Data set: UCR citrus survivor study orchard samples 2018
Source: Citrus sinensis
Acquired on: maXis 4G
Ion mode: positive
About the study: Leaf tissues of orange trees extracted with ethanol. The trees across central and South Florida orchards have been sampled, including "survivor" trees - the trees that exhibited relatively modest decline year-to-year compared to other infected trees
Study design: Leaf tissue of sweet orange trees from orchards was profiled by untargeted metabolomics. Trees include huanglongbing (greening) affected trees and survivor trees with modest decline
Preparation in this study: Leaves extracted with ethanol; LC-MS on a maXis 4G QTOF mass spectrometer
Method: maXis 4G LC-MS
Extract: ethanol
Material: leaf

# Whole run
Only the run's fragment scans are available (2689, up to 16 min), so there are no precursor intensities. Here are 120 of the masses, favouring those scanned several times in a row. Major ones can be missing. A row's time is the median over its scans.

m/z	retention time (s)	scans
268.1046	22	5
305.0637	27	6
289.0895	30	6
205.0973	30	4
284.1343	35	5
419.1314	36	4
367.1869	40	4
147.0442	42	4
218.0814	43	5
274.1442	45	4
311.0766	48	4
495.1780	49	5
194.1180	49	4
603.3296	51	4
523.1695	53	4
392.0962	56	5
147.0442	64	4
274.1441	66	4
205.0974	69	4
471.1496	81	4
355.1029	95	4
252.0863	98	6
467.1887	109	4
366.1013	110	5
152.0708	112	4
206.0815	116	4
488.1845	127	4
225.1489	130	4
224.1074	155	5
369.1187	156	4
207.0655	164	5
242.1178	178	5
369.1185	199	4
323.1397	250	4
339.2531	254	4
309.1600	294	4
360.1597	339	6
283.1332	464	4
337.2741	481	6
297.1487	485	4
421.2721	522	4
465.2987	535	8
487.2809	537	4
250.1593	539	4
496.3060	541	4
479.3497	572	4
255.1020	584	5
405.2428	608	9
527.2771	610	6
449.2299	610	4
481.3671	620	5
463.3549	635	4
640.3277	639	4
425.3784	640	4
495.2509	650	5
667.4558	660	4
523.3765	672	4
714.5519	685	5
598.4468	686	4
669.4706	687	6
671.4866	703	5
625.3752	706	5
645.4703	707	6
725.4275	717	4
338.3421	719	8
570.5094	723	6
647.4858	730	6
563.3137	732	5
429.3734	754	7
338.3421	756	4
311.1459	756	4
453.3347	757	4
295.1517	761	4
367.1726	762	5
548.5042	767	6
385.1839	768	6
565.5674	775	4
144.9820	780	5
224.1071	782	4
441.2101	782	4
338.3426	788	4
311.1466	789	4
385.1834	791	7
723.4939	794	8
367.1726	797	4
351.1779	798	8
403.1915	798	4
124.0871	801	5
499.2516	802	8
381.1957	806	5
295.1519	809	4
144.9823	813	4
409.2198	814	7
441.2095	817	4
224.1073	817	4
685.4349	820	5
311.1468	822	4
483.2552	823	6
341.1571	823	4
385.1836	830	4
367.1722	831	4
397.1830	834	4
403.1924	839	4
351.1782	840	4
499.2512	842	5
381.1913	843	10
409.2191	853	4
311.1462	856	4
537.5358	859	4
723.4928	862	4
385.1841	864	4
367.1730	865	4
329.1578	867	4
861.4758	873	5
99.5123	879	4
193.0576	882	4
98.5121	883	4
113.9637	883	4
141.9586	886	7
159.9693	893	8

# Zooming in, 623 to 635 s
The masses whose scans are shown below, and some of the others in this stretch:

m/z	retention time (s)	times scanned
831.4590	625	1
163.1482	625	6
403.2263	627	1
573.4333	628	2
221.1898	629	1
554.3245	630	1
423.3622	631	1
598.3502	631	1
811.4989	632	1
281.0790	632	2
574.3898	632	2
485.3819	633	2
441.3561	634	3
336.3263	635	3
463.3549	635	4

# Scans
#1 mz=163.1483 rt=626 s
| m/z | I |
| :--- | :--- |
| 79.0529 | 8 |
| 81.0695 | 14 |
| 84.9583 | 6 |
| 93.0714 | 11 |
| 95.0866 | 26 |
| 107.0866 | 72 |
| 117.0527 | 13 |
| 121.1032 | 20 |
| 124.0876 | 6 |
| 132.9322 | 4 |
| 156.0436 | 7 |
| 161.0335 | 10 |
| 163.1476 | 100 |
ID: The ion is C12H19+. A better scan would help confirm this.

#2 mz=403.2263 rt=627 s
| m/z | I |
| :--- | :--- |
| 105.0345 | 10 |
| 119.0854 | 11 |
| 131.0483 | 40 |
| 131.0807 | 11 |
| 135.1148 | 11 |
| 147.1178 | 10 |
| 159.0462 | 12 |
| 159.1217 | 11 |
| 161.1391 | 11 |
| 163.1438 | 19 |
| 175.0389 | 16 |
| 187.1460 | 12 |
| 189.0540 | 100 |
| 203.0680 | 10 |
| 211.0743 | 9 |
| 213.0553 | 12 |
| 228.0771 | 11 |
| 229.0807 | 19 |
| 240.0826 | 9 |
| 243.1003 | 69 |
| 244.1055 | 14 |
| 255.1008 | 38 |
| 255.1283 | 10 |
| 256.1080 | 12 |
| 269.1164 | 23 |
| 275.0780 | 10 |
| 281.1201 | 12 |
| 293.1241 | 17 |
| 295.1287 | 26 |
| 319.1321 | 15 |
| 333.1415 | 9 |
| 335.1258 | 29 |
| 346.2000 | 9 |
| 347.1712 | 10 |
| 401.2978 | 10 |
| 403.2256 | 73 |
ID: Low-mass fragments fit 163.1438 C7H19N2O2+, 119.0854 C9H11+.

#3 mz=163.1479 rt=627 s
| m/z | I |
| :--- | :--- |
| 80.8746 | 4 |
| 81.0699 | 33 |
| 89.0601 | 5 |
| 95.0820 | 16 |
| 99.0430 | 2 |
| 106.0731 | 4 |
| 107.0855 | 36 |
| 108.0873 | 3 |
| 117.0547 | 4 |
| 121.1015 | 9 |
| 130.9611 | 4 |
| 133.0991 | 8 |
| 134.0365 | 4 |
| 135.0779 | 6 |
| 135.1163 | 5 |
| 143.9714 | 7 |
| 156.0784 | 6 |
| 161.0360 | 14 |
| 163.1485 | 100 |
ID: The ion is C12H19+. A better scan would help confirm this.
Fragment ions: 163.1485 C12H19+ precursor; 135.1163 C10H15+ loss of C2H4; 121.1015 C9H13+ loss of C3H6; 107.0855 C8H11+ loss of C4H8; 81.0699 C6H9+ loss of C6H10

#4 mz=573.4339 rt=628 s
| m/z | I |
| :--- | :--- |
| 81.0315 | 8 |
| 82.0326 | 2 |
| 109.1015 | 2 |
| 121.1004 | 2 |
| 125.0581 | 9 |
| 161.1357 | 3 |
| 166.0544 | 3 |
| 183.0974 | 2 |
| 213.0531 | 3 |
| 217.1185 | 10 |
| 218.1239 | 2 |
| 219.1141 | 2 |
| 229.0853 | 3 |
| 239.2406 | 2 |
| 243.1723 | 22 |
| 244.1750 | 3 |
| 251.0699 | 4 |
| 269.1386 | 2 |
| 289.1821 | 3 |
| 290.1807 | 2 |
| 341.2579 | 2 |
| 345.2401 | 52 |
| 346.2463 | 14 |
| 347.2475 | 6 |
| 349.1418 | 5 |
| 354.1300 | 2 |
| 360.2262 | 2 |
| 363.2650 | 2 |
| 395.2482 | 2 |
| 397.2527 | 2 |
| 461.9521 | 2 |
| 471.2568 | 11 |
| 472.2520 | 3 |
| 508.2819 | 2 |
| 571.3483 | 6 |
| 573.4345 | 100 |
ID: Best ion formula, uncertain: C30H62NaO8+. Another ion of the same compound would help confirm this.

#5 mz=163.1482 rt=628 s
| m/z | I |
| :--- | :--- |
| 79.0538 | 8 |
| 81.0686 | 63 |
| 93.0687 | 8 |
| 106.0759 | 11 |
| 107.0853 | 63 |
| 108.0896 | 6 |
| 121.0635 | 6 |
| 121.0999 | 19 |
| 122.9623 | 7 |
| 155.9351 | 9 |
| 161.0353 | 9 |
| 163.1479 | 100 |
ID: The ion is C12H19+. A better scan would help confirm this.

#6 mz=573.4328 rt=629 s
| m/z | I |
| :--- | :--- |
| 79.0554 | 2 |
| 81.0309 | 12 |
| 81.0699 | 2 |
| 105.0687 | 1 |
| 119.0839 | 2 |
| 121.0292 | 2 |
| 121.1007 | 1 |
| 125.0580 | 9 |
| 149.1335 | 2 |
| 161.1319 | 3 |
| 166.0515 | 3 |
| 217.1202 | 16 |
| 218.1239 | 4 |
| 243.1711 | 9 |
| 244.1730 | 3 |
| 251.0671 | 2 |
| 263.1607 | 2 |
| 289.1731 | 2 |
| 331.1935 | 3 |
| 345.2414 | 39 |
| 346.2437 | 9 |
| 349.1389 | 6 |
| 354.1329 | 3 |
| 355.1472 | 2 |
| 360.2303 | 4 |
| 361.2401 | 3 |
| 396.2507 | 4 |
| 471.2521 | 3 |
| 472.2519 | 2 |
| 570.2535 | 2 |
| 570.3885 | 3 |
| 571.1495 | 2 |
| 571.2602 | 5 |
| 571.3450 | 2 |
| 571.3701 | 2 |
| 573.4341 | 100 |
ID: Best ion formula, uncertain: C30H62NaO8+. Another ion of the same compound would help confirm this.

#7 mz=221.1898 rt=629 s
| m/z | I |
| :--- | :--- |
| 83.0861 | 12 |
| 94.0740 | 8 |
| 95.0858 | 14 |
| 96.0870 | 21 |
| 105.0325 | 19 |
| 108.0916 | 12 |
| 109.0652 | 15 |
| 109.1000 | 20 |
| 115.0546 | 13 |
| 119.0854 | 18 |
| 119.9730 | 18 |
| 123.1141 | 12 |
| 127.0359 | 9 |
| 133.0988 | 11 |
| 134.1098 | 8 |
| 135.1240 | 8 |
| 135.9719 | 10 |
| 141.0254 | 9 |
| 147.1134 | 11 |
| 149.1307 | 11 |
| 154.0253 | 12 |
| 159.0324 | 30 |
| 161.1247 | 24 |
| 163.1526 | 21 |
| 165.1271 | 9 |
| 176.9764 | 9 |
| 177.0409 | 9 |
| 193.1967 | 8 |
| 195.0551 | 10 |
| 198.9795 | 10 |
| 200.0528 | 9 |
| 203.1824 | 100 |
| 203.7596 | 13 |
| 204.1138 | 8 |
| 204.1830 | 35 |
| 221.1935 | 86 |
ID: Low-mass fragments fit 119.0854 C9H11+, 109.0652 C7H9O+, 95.0858 C7H11+, 83.0861 C6H11+.

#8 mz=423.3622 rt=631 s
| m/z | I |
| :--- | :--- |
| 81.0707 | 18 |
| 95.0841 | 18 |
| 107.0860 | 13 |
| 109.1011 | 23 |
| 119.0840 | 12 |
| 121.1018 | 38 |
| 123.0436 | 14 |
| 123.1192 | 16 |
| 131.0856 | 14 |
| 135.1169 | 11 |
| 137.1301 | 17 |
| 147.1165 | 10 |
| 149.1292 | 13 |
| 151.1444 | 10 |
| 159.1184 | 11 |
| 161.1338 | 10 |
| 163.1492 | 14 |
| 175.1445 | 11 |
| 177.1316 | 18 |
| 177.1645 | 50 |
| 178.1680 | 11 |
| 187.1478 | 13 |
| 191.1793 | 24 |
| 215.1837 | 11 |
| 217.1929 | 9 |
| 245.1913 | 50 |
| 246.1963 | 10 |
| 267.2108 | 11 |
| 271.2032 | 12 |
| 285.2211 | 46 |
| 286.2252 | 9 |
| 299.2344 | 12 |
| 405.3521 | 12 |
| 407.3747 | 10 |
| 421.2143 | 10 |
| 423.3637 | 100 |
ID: Best ion formula, uncertain: C30H47O+.
Fragment ions: 423.3637 C30H47O+ precursor; 405.3521 C30H45+ loss of H2O; 285.2211 C20H29O+ loss of C10H18; 267.2108 C20H27+ loss of C10H20O; 245.1913 C17H25O+ loss of C13H22; 191.1793 C14H23+; 187.1478 C14H19+; 177.1645 C13H21+; 163.1492 C12H19+; 147.1165 C11H15+; 135.1169 C10H15+; 131.0856 C10H11+; 121.1018 C9H13+; 109.1011 C8H13+; 107.0860 C8H11+; 81.0707 C6H9+

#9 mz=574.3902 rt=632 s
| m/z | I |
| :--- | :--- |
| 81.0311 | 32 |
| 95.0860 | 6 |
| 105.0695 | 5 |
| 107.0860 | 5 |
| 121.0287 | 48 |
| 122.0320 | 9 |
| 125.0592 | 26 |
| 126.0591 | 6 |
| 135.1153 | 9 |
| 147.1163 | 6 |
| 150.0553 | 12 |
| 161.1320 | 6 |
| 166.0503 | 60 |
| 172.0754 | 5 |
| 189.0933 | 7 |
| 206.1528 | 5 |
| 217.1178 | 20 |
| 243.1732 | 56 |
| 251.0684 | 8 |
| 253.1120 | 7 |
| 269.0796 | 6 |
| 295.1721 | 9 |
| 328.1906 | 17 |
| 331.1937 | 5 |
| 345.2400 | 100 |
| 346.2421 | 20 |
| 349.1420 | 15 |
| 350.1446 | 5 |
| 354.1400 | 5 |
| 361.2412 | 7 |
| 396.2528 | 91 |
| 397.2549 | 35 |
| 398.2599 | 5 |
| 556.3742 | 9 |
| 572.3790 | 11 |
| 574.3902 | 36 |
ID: Low-mass fragments fit 161.1320 C12H17+, 147.1163 C11H15+, 105.0695 C8H9+, 95.0860 C7H11+.

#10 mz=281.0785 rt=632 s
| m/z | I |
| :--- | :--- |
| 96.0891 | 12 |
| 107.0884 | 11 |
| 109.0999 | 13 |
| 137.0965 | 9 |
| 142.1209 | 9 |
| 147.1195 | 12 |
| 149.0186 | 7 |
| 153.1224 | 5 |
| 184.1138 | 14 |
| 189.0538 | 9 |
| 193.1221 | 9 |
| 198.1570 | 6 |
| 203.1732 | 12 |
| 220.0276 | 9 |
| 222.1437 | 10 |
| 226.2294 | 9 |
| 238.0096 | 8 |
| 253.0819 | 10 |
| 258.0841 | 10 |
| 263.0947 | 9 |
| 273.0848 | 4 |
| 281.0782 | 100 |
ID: Best ion formula, uncertain: C15H14NaO4+. A better scan would help confirm this.

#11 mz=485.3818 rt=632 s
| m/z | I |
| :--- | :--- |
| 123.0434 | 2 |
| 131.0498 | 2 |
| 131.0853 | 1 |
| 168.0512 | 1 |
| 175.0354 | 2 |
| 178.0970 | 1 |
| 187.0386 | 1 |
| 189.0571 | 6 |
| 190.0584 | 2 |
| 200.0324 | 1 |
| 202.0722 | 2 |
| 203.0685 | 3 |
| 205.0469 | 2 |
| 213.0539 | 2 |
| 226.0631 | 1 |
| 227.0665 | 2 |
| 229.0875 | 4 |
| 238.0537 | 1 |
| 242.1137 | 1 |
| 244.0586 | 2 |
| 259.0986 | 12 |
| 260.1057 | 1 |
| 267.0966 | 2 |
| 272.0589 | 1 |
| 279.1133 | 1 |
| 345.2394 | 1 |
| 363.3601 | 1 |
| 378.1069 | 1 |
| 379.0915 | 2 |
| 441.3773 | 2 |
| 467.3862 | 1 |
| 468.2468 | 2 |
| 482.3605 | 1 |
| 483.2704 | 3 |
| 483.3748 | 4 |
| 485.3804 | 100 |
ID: Best ion formula, uncertain: C26H54NaO6+. Another ion of the same compound would help confirm this.

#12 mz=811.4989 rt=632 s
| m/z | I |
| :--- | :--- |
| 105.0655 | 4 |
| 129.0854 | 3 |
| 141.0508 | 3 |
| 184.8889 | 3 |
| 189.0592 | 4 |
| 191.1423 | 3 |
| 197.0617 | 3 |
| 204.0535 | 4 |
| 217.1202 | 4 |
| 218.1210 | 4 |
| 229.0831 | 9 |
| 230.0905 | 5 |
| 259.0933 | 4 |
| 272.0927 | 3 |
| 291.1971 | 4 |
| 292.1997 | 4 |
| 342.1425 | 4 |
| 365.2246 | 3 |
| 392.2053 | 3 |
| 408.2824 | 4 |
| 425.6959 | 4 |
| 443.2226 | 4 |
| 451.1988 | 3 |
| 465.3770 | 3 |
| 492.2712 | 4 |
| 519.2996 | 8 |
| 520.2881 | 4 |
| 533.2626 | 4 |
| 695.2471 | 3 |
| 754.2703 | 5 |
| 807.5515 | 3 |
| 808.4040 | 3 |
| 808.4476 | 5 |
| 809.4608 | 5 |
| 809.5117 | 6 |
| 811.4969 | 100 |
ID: Best ion formula, uncertain: C45H72NaO11+. A better scan would help confirm this.

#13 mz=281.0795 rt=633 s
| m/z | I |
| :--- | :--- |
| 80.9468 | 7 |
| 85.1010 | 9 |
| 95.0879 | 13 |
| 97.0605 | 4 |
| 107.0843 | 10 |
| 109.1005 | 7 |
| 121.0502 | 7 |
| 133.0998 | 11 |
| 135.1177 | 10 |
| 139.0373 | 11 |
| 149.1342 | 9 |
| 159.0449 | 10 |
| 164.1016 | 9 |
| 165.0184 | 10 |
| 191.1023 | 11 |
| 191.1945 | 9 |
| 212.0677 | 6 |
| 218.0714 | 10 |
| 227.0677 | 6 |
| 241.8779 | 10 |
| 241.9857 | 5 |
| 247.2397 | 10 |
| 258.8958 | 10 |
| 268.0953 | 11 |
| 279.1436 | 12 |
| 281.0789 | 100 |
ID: Best ion formula, uncertain: C15H14NaO4+. A better scan would help confirm this.

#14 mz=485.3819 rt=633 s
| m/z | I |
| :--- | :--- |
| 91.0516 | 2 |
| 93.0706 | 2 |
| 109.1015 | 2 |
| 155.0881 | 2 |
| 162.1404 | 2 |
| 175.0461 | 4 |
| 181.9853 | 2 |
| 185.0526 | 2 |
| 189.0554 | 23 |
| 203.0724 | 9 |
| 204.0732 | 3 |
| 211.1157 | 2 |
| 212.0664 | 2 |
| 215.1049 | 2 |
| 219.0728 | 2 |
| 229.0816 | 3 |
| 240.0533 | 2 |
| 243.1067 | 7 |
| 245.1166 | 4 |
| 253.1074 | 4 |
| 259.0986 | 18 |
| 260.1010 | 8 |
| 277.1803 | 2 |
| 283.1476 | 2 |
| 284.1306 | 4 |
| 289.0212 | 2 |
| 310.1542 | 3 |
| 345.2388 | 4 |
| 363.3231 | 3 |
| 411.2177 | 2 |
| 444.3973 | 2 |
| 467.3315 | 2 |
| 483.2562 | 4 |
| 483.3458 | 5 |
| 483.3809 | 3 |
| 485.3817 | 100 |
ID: Best ion formula, uncertain: C26H54NaO6+. Another ion of the same compound would help confirm this.

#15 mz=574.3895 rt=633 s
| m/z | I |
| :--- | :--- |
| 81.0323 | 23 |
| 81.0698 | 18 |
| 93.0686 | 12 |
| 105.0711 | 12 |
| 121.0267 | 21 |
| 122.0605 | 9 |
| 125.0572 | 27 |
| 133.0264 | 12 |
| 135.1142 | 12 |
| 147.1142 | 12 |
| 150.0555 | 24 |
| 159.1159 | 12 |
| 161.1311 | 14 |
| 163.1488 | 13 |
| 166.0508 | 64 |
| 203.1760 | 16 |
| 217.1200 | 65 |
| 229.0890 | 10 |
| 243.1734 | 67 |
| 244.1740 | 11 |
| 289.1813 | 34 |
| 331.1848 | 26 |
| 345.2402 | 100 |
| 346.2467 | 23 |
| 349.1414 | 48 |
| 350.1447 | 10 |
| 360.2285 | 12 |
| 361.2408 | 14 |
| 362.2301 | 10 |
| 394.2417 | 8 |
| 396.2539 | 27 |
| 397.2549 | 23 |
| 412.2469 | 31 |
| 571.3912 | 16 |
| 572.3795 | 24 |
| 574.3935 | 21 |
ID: Low-mass fragments fit 163.1488 C12H19+, 122.0605 C7H8NO+, 81.0698 C6H9+.

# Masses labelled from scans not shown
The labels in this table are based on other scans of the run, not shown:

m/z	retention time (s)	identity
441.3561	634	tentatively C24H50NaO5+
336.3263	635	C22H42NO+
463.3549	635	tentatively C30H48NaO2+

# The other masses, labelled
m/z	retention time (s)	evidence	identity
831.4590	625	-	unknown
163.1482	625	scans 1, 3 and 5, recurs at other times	probably C12H19+ (perhaps background, or a peak's tail)
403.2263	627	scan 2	unknown
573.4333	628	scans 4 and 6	tentatively C30H62NaO8+
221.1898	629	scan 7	unknown
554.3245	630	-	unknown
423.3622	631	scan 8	tentatively C30H47O+
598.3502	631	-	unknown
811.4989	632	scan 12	tentatively C45H72NaO11+
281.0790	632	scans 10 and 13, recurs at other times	tentatively C15H14NaO4+ (perhaps background, or a peak's tail)
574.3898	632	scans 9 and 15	unknown
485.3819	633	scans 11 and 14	tentatively C26H54NaO6+